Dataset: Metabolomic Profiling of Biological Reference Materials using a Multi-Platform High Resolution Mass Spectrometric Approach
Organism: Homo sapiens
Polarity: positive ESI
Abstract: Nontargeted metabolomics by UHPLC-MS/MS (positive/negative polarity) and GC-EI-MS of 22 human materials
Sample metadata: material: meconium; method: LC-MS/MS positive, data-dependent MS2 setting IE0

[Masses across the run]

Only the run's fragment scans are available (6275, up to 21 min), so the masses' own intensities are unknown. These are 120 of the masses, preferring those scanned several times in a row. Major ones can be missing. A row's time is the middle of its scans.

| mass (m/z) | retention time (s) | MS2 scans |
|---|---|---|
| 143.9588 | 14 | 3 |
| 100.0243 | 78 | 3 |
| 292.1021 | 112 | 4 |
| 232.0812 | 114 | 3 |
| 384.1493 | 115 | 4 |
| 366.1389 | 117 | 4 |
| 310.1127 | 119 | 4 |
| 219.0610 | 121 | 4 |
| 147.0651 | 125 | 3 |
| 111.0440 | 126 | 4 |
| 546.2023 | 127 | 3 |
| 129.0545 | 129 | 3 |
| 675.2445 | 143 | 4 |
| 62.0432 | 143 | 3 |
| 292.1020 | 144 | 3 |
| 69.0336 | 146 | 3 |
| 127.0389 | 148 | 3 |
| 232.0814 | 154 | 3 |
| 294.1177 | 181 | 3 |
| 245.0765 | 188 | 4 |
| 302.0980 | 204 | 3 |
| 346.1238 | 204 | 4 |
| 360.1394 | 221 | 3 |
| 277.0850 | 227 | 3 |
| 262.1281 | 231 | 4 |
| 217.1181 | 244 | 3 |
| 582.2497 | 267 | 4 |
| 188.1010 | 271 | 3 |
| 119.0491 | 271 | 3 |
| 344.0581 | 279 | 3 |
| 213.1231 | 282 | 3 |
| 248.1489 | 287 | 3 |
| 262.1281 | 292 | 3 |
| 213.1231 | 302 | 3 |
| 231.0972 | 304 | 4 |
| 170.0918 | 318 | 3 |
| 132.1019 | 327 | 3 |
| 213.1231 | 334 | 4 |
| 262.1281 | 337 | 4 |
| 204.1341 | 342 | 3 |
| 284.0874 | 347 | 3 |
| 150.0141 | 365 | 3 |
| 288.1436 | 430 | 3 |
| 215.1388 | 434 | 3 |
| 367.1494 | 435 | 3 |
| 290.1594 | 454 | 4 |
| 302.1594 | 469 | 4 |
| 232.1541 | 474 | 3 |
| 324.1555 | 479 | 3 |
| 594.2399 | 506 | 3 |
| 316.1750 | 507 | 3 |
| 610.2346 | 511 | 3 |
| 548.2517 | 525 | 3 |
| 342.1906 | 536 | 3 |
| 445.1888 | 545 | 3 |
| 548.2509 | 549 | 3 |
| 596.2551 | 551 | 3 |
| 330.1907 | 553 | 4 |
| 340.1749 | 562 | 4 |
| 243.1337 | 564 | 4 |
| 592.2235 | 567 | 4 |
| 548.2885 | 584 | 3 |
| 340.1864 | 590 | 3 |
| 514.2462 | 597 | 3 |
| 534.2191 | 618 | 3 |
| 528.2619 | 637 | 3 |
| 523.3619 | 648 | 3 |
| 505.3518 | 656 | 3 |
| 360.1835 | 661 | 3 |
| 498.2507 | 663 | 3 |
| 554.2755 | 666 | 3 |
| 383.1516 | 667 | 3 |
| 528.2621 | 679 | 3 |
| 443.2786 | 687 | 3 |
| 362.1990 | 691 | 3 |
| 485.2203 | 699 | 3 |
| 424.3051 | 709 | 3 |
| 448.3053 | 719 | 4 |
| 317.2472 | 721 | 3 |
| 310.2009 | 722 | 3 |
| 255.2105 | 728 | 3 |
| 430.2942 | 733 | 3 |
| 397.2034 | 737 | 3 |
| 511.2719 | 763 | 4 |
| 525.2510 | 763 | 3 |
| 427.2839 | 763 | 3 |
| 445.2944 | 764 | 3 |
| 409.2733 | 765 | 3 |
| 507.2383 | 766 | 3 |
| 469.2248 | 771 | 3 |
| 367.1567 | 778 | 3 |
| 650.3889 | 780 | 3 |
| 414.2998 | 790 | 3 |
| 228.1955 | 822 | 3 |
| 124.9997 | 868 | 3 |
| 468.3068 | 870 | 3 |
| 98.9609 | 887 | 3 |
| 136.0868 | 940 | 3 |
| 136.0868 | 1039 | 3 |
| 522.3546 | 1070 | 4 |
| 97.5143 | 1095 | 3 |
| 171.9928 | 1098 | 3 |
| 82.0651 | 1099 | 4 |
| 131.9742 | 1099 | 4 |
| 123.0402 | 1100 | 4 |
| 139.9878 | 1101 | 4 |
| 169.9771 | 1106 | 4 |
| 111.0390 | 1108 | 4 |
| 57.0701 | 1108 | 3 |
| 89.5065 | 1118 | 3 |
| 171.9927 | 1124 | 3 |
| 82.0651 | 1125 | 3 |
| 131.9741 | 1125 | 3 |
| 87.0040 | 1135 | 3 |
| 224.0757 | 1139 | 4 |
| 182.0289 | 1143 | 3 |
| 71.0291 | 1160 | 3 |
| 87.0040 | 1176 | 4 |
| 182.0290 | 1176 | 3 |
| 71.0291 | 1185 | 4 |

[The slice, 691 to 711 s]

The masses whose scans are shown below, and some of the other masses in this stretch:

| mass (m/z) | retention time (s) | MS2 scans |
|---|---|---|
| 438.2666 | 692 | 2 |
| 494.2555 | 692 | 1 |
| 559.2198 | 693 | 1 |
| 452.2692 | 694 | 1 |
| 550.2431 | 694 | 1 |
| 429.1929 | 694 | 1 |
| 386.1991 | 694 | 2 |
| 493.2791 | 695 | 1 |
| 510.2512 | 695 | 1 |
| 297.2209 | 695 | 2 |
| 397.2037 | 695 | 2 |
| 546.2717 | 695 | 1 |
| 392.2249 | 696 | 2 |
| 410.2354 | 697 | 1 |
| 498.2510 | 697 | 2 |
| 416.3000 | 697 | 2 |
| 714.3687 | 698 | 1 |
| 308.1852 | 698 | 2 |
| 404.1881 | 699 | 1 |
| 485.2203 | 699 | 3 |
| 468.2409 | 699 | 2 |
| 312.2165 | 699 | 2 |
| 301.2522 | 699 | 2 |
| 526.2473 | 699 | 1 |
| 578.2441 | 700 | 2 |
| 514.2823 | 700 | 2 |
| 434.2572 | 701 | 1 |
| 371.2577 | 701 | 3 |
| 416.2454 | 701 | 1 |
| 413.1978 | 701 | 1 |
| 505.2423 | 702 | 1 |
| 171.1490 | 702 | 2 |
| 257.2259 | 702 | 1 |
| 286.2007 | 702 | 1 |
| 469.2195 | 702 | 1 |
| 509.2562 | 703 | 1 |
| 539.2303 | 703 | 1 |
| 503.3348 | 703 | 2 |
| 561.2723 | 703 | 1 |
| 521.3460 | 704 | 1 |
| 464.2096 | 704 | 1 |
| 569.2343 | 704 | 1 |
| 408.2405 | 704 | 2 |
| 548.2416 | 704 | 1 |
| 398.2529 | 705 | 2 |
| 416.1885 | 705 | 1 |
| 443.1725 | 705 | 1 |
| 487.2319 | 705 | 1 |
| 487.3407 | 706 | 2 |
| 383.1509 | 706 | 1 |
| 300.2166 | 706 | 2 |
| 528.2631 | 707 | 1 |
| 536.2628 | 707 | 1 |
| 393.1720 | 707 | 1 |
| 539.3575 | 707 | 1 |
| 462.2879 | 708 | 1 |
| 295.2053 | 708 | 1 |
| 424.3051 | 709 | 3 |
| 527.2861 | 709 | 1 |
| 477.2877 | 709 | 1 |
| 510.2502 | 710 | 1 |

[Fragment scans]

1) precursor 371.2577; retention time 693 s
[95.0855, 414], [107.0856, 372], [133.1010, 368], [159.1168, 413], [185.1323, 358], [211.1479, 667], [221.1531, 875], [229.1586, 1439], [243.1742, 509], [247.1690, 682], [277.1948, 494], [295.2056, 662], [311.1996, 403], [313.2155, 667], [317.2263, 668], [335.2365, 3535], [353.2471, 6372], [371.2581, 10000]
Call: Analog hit: Hyodeoxycholic acid | CC(CCC(=O)O)C1CCC2C3CC(O)C4CC(O)CCC4(C)C3CCC12C | [M+H-H2O]+ | delta -4.0313 | -H4. (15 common, 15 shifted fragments) That gives C24H35O3+. The scaffold is a hypothesis.
Peak formulas, by exact mass: 95.0855: C7H11+; 107.0856: C8H11+; 133.1010: C10H13+; 159.1168: C12H15+; 185.1323: C14H17+; 211.1479: C16H19+; 221.1531: C14H21O2+; 229.1586: C16H21O+; 243.1742: C17H23O+; 247.1690: C16H23O2+; 317.2263: C24H29+ loss of 3 H2O; 335.2365: C24H31O+ loss of 2 H2O; 353.2471: C24H33O2+ loss of H2O; 371.2581: C24H35O3+ precursor

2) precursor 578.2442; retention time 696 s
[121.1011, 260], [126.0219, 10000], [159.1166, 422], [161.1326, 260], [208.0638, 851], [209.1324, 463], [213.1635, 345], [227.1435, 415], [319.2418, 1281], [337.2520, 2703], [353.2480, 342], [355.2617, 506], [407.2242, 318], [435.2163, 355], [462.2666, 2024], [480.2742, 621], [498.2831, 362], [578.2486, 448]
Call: Composition C26H44NO9S2+; not identified further. Likely class: Steroids and steroid derivatives.
Peak formulas, by exact mass: 126.0219: C2H8NO3S+; 159.1166: C12H15+; 208.0638: C7H14NO4S+; 209.1324: C16H17+; 227.1435: C16H19O+; 319.2418: C24H31+; 337.2520: C24H33O+; 355.2617: C24H35O2+; 578.2486: C26H44NO9S2+ precursor

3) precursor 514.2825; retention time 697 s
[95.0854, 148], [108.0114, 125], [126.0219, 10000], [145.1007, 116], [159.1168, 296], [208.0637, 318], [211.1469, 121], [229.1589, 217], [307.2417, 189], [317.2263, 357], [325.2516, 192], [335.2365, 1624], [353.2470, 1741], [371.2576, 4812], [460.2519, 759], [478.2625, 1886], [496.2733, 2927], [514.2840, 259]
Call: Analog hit: taurohyocholic acid | CC(CCC(=O)NCCS(=O)(=O)O)C1CCC2C3C(O)C(O)C4CC(O)CCC4(C)C3CCC12C | [M+H-H2O]+ | delta +15.9949 | +O. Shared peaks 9, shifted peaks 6. That gives C26H44NO7S+. The formula is firmer than the structure.
Peak formulas, by exact mass: 95.0854: C7H11+; 108.0114: C2H6NO2S+; 126.0219: C2H8NO3S+; 145.1007: C11H13+; 159.1168: C12H15+; 208.0637: C7H14NO4S+; 229.1589: C16H21O+; 335.2365: C24H31O+; 353.2470: C24H33O2+; 371.2576: C24H35O3+; 478.2625: C26H40NO5S+ loss of 2 H2O; 496.2733: C26H42NO6S+ loss of H2O; 514.2840: C26H44NO7S+ precursor

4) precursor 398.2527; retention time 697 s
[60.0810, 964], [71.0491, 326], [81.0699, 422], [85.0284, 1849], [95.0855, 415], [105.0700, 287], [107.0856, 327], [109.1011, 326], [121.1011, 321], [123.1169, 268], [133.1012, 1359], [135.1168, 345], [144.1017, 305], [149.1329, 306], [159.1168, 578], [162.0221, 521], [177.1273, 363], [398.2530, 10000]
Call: Fragments are those of a acylcarnitine. Mass fits CAR 14:3;O2, C21H35NO6, as [M+H]+. The places of the oxygens and of any double bond are not determined.
Peak formulas, by exact mass: 60.0810: C3H10N+; 71.0491: C4H7O+; 81.0699: C6H9+; 85.0284: C4H5O2+; 95.0855: C7H11+; 105.0700: C8H9+; 107.0856: C8H11+; 109.1011: C8H13+; 121.1011: C9H13+; 123.1169: C9H15+; 133.1012: C10H13+; 135.1168: C10H15+; 144.1017: C7H14NO2+; 149.1329: C11H17+; 159.1168: C12H15+; 177.1273: C12H17O+; 398.2530: C21H36NO6+ precursor

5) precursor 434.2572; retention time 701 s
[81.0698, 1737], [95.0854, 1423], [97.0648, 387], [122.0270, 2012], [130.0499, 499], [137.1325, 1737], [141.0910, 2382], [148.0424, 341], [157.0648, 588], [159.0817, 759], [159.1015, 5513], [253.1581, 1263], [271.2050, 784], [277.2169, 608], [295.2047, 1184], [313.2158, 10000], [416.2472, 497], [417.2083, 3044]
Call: Likely formula C21H39NO6S ([M+H]+, ion C21H40NO6S+). This scan alone may not settle the call.
Peak formulas, by exact mass: 81.0698: C6H9+; 95.0854: C7H11+; 122.0270: C3H8NO2S+; 130.0499: C5H8NO3+; 137.1325: C10H17+; 141.0910: C8H13O2+; 157.0648: C11H9O+; 159.1015: C8H15O3+; 253.1581: C18H21O+; 271.2050: C19H27O+; 277.2169: C18H29O2+; 416.2472: C21H38NO5S+ loss of H2O

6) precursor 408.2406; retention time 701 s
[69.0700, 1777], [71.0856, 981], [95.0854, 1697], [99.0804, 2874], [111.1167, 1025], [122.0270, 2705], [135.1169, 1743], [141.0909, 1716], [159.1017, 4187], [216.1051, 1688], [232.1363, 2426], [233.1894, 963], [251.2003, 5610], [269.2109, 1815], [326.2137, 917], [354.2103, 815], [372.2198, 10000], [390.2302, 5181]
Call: Likely formula C19H37NO6S ([M+H]+, ion C19H38NO6S+).
Peak formulas, by exact mass: 69.0700: C5H9+; 71.0856: C5H11+; 95.0854: C7H11+; 99.0804: C6H11O+; 111.1167: C8H15+; 122.0270: C3H8NO2S+; 135.1169: C10H15+; 141.0909: C8H13O2+; 159.1017: C8H15O3+; 216.1051: C10H18NO2S+; 232.1363: C11H22NO2S+; 233.1894: C16H25O+; 251.2003: C16H27O2+; 269.2109: C16H29O3+; 326.2137: C18H32NO2S+; 354.2103: C19H32NO3S+ loss of 3 H2O; 372.2198: C19H34NO4S+ loss of 2 H2O; 390.2302: C19H36NO5S+ loss of H2O

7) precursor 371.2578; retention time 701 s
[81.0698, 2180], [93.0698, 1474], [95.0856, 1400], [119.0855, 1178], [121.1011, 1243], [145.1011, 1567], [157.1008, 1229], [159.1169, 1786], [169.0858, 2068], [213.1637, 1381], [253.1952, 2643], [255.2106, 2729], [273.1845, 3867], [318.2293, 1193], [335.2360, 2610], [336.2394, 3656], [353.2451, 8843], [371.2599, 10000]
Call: Composition C24H35O3+; not identified further. Likely class: Steroids and steroid derivatives. Possibly formed in the source.
Peak formulas, by exact mass: 81.0698: C6H9+; 93.0698: C7H9+; 95.0856: C7H11+; 119.0855: C9H11+; 121.1011: C9H13+; 145.1011: C11H13+; 157.1008: C12H13+; 159.1169: C12H15+; 169.0858: C9H13O3+; 213.1637: C16H21+; 253.1952: C19H25+; 255.2106: C19H27+; 273.1845: C18H25O2+ loss of C6H10O; 335.2360: C24H31O+ loss of 2 H2O; 371.2599: C24H35O3+ precursor

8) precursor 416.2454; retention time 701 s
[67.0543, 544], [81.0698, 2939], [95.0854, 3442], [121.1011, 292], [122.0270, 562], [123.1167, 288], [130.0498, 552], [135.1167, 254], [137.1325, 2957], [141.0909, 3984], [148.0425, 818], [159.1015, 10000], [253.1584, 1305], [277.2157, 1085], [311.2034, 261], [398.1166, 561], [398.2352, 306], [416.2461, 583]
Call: Elutes with scan 5, and the two masses fit one molecule, C21H39NO6S, as [M+H]+ there and [M+H-H2O]+ here. That would make the ion C21H38NO5S+.
Peak formulas, by exact mass: 67.0543: C5H7+; 81.0698: C6H9+; 95.0854: C7H11+; 122.0270: C3H8NO2S+; 130.0498: C5H8NO3+; 137.1325: C10H17+; 141.0909: C8H13O2+; 148.0425: C5H10NO2S+; 159.1015: C8H15O3+; 253.1584: C18H21O+; 277.2157: C18H29O2+; 416.2461: C21H38NO5S+ precursor

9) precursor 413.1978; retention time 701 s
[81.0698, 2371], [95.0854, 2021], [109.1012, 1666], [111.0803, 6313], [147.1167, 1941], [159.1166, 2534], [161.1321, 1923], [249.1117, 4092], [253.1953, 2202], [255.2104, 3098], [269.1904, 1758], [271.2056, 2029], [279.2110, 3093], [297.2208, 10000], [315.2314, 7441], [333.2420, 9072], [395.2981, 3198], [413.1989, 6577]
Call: Tentative composition C19H34NaO6S+. This ion alone may not settle the call.

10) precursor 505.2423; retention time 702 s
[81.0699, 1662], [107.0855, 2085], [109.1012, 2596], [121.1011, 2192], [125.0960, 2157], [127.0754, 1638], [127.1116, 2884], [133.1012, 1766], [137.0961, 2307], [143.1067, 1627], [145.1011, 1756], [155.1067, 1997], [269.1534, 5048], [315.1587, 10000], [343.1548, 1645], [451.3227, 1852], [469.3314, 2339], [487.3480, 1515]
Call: Tentative composition C27H37O9+.
Peak formulas, by exact mass: 81.0699: C6H9+; 107.0855: C8H11+; 109.1012: C8H13+; 121.1011: C9H13+; 125.0960: C8H13O+; 127.0754: C7H11O2+; 127.1116: C8H15O+; 133.1012: C10H13+; 137.0961: C9H13O+; 143.1067: C8H15O2+; 145.1011: C11H13+; 155.1067: C9H15O2+; 269.1534: C18H21O2+; 315.1587: C19H23O4+; 343.1548: C20H23O5+

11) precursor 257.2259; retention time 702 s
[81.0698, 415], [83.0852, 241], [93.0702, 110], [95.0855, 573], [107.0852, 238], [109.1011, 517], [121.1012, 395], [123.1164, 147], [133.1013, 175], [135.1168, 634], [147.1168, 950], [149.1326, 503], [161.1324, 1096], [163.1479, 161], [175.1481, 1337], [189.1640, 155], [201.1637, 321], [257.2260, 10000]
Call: Composition C19H29+; not identified further. Likely class: Steroids and steroid derivatives.
Peak formulas, by exact mass: 81.0698: C6H9+; 83.0852: C6H11+; 93.0702: C7H9+; 95.0855: C7H11+; 107.0852: C8H11+; 109.1011: C8H13+; 121.1012: C9H13+; 123.1164: C9H15+; 133.1013: C10H13+; 135.1168: C10H15+; 147.1168: C11H15+; 149.1326: C11H17+; 161.1324: C12H17+ loss of C7H12; 163.1479: C12H19+ loss of C7H10; 175.1481: C13H19+ loss of C6H10; 189.1640: C14H21+ loss of C5H8; 201.1637: C15H21+ loss of C4H8; 257.2260: C19H29+ precursor

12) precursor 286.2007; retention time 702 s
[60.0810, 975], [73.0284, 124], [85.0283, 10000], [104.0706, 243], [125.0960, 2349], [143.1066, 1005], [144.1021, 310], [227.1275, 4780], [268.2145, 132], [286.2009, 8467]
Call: Composition C15H28NO4+; not identified further. Likely class: Fatty Acyls.
Peak formulas, by exact mass: 60.0810: C3H10N+; 85.0283: C4H5O2+; 125.0960: C8H13O+; 143.1066: C8H15O2+; 227.1275: C12H19O4+ loss of C3H9N; 286.2009: C15H28NO4+ precursor

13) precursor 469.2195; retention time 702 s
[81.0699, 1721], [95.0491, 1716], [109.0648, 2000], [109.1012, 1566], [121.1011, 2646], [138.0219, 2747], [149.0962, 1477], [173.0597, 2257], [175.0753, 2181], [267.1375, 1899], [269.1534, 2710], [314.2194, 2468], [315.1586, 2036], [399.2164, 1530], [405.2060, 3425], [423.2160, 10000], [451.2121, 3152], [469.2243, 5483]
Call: Tentative composition C27H33O7+. This ion alone may not settle the call.
Peak formulas, by exact mass: 81.0699: C6H9+; 95.0491: C6H7O+; 109.0648: C7H9O+; 109.1012: C8H13+; 121.1011: C9H13+; 149.0962: C10H13O+; 173.0597: C11H9O2+; 175.0753: C11H11O2+; 267.1375: C18H19O2+; 269.1534: C18H21O2+; 315.1586: C19H23O4+; 399.2164: C24H31O5+ loss of C3H2O2; 405.2060: C26H29O4+ loss of CH2O2 + H2O; 423.2160: C26H31O5+ loss of CH2O2; 451.2121: C27H31O6+ loss of H2O; 469.2243: C27H33O7+ precursor

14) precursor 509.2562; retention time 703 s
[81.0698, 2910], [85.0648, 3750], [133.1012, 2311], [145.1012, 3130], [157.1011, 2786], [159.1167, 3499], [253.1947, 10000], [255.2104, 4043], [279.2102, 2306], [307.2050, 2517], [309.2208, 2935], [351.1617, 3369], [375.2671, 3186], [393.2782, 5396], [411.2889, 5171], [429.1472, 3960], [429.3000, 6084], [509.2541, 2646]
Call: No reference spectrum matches. Formula candidates: C27H41O7S+, score 0.24. Losses from the precursor: SO3 to 429.3000. Fragments with one fitting formula: 159.1167 C12H15+, 157.1011 C12H13+, 145.1012 C11H13+, 133.1012 C10H13+, 85.0648 C5H9O+, 81.0698 C6H9+.

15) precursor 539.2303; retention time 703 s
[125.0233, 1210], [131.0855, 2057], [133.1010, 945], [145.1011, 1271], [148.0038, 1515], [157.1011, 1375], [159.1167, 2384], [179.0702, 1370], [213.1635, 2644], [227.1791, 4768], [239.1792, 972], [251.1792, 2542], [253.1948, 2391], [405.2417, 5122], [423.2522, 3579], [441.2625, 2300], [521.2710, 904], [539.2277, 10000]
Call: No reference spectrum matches. No formula scored well. Fragments with one fitting formula: 159.1167 C12H15+, 157.1011 C12H13+, 145.1011 C11H13+, 133.1010 C10H13+, 131.0855 C10H11+, 125.0233 C6H5O3+.

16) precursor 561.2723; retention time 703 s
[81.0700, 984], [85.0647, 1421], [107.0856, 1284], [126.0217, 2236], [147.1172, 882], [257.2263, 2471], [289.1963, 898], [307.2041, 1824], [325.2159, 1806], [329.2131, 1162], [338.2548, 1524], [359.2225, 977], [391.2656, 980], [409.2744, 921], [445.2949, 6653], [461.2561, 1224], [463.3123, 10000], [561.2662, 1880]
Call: Likely formula C27H44O10S ([M+H]+, ion C27H45O10S+).

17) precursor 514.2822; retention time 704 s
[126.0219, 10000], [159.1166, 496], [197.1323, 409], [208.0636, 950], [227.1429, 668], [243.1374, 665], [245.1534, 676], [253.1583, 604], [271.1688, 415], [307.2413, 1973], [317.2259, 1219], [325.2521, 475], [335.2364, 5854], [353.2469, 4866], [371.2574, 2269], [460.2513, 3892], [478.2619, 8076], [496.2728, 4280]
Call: [M+H]+ of C26H43NO7S; a weak lead is 7-oxo-taurodeoxycholate, CC(CCC(=O)NCCS(=O)(=O)O)C1CCC2C3C(=O)CC4CC(O)CCC4(C)C3CC(O)C12C or something close to it. Likely class: Steroids and steroid derivatives.
Peak formulas, by exact mass: 126.0219: C2H8NO3S+; 159.1166: C12H15+; 197.1323: C15H17+; 208.0636: C7H14NO4S+; 227.1429: C16H19O+; 243.1374: C16H19O2+; 245.1534: C16H21O2+; 253.1583: C18H21O+; 271.1688: C18H23O2+; 307.2413: C23H31+; 317.2259: C24H29+; 325.2521: C23H33O+; 335.2364: C24H31O+; 353.2469: C24H33O2+; 371.2574: C24H35O3+; 460.2513: C26H38NO4S+ loss of 3 H2O; 478.2619: C26H40NO5S+ loss of 2 H2O; 496.2728: C26H42NO6S+ loss of H2O
Candidates for C26H43NO7S [M+H]+, with the chance of each: 7-oxo-taurodeoxycholate, CC(CCC(=O)NCCS(=O)(=O)O)C1CCC2C3C(=O)CC4CC(O)CCC4(C)C3CC(O)C12C, p=36%; none of these, p=64%

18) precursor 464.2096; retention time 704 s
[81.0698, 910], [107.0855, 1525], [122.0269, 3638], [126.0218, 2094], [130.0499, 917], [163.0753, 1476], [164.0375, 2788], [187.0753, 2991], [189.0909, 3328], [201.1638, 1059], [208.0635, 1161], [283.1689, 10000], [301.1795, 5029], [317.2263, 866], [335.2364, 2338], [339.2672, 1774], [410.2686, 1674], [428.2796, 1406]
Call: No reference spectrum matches. No formula scored well. Fragments with one fitting formula: 130.0499 C5H8NO3+, 107.0855 C8H11+, 81.0698 C6H9+.

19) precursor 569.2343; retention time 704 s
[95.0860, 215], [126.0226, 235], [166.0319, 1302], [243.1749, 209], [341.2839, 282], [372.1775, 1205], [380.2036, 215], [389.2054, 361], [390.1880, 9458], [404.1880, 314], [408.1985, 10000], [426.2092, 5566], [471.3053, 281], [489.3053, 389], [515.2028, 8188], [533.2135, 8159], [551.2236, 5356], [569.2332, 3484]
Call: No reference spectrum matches. Formula candidates: C26H37N2O12+, score 0.47. Losses from the precursor: H2O to 551.2236, 2 H2O to 533.2135, 3 H2O to 515.2028.

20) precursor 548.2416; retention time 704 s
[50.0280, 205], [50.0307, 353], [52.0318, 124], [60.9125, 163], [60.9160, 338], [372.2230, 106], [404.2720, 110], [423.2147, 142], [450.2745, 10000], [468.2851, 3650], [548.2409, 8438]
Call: Tentative composition C27H38N3O7S+.
Peak formulas, by exact mass: 450.2745: C27H36N3O3+ loss of H2O4S; 468.2851: C27H38N3O4+ loss of SO3; 548.2409: C27H38N3O7S+ precursor

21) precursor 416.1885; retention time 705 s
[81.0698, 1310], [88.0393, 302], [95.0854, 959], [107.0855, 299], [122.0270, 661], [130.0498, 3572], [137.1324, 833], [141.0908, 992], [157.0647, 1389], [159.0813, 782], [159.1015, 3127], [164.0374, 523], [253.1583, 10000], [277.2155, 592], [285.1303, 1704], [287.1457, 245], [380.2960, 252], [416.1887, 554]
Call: Tentative composition C23H30NO4S+.
Peak formulas, by exact mass: 81.0698: C6H9+; 95.0854: C7H11+; 122.0270: C3H8NO2S+; 130.0498: C5H8NO3+; 137.1324: C10H17+; 141.0908: C8H13O2+; 157.0647: C11H9O+; 159.0813: C11H11O+; 159.1015: C8H15O3+; 164.0374: C5H10NO3S+; 253.1583: C18H21O+; 285.1303: C18H21OS+; 416.1887: C23H30NO4S+ precursor
Candidates for C23H29NO4S [M+H]+, with the chance of each: CC(=O)NC(CSCC=C(C)CCCCOc1ccc2ccccc2c1)C(=O)O, p=34%; none of these, p=66%

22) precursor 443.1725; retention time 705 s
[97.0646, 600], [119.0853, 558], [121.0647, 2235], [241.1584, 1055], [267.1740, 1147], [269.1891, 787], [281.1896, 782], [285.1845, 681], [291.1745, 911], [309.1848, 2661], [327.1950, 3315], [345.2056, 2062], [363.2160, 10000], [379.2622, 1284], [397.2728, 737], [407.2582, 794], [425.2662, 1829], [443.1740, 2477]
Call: Likely formula C21H30O8S ([M+H]+, ion C21H31O8S+). Likely class: Steroids and steroid derivatives.
Peak formulas, by exact mass: 97.0646: C6H9O+; 119.0853: C9H11+; 121.0647: C8H9O+; 241.1584: C17H21O+; 267.1740: C19H23O+; 269.1891: C19H25O+; 281.1896: C20H25O+; 285.1845: C19H25O2+; 345.2056: C21H29O4+ loss of H2O4S; 363.2160: C21H31O5+ loss of SO3; 443.1740: C21H31O8S+ precursor
Candidates for C21H30O8S [M+H]+, with the chance of each: Cortisol 21-sulfate, CC12CCC(=O)C=C1CCC1C2C(O)CC2(C)C1CCC2(O)C(=O)COS(=O)(=O)O, p=13%; none of these, p=87%

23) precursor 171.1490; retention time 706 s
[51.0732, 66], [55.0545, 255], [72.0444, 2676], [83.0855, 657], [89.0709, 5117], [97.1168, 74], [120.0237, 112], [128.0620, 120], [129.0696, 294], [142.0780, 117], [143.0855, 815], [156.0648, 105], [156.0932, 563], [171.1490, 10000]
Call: Likely formula C9H18N2O ([M+H]+, ion C9H19N2O+).
Peak formulas, by exact mass: 55.0545: C4H7+; 72.0444: C3H6NO+ loss of C6H13N; 83.0855: C6H11+ loss of C3H8N2O; 89.0709: C3H9N2O+ loss of C6H10; 171.1490: C9H19N2O+ precursor
Candidates for C9H18N2O [M+H]+, with the chance of each: 3-Cyclohexyl-1,1-dimethylurea, CN(C)C(=O)NC1CCCCC1, p=36%; none of these, p=64%

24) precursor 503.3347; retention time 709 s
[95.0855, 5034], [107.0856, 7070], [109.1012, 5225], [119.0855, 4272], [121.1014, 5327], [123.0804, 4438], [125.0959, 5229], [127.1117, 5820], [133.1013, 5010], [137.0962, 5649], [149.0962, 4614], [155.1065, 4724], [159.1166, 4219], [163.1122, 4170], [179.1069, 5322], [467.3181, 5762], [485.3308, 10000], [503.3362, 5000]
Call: Tentative composition C30H47O6+. This spectrum alone may not be enough to confirm it.
Peak formulas, by exact mass: 95.0855: C7H11+; 107.0856: C8H11+; 109.1012: C8H13+; 119.0855: C9H11+; 121.1014: C9H13+; 123.0804: C8H11O+; 125.0959: C8H13O+; 127.1117: C8H15O+; 133.1013: C10H13+; 137.0962: C9H13O+; 149.0962: C10H13O+; 155.1065: C9H15O2+; 159.1166: C12H15+; 163.1122: C11H15O+; 179.1069: C11H15O2+; 503.3362: C30H47O6+ precursor

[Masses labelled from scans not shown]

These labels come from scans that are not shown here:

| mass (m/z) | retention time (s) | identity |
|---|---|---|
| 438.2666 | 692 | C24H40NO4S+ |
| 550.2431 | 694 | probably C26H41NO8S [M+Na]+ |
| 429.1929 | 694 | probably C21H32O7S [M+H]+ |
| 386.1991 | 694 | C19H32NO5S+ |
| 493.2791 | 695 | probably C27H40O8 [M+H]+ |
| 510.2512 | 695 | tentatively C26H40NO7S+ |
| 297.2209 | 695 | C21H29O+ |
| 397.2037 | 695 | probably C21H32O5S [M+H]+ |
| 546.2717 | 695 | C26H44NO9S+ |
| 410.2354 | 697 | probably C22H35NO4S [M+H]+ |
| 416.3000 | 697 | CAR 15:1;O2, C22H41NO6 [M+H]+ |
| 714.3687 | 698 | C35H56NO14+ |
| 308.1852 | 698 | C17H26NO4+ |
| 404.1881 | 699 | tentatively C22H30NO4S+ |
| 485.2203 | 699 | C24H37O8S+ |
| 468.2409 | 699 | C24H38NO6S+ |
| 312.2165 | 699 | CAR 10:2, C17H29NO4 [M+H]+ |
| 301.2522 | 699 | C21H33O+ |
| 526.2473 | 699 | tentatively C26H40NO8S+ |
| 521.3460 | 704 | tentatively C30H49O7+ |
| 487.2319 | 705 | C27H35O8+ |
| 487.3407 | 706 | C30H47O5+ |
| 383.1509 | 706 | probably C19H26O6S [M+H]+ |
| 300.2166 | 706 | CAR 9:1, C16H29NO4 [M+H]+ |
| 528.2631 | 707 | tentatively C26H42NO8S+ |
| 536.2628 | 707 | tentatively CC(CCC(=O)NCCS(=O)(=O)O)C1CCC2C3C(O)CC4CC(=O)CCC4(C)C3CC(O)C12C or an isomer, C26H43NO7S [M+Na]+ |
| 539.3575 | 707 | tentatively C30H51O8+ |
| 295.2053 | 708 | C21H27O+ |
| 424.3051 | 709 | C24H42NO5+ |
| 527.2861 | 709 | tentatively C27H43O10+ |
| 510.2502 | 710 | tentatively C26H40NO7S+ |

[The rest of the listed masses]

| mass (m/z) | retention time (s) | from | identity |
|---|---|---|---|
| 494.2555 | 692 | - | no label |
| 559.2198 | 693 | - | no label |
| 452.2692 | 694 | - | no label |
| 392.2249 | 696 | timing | probably [M+H-H2O]+ of the molecule that gives 410.2354 (C22H35NO4S) |
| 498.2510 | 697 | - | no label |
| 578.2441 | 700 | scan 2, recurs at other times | C26H44NO9S2+ (perhaps background, or a peak's tail) |
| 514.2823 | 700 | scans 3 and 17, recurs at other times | tentatively 7-oxo-taurodeoxycholate or an isomer, C26H43NO7S [M+H]+ (perhaps background, or a peak's tail) |
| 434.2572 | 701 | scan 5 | probably C21H39NO6S [M+H]+ |
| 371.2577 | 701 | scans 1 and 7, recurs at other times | C24H35O3+ (perhaps background, or a peak's tail) |
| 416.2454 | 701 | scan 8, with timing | probably [M+H-H2O]+ of the molecule that gives 434.2572 (C21H39NO6S) |
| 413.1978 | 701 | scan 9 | tentatively C19H34NaO6S+ |
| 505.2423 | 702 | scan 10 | tentatively C27H37O9+ |
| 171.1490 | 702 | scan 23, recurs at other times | probably C9H18N2O [M+H]+ (perhaps background, or a peak's tail) |
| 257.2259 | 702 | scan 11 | C19H29+ |
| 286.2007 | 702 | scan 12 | C15H28NO4+ |
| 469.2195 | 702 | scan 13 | tentatively C27H33O7+ |
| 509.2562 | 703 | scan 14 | no label |
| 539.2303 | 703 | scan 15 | no label |
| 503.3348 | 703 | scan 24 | tentatively C30H47O6+ |
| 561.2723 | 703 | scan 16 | probably C27H44O10S [M+H]+ |
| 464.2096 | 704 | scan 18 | no label |
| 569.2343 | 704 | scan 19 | no label |
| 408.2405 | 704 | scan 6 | probably C19H37NO6S [M+H]+ |
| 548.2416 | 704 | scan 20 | tentatively C27H38N3O7S+ |
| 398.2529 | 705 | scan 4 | CAR 14:3;O2, C21H35NO6 [M+H]+ |
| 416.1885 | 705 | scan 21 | tentatively C23H30NO4S+ |
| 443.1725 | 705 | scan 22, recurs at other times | probably C21H30O8S [M+H]+ (perhaps background, or a peak's tail) |
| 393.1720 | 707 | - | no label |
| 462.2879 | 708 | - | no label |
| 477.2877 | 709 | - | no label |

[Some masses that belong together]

- At 697 s, 2 masses probably come from one molecule, C22H35NO4S: 410.2354 [M+H]+ and 392.2249 [M+H-H2O]+.
- At 701 s, 2 masses probably come from one molecule, C21H39NO6S: 434.2572 [M+H]+ and 416.2454 [M+H-H2O]+.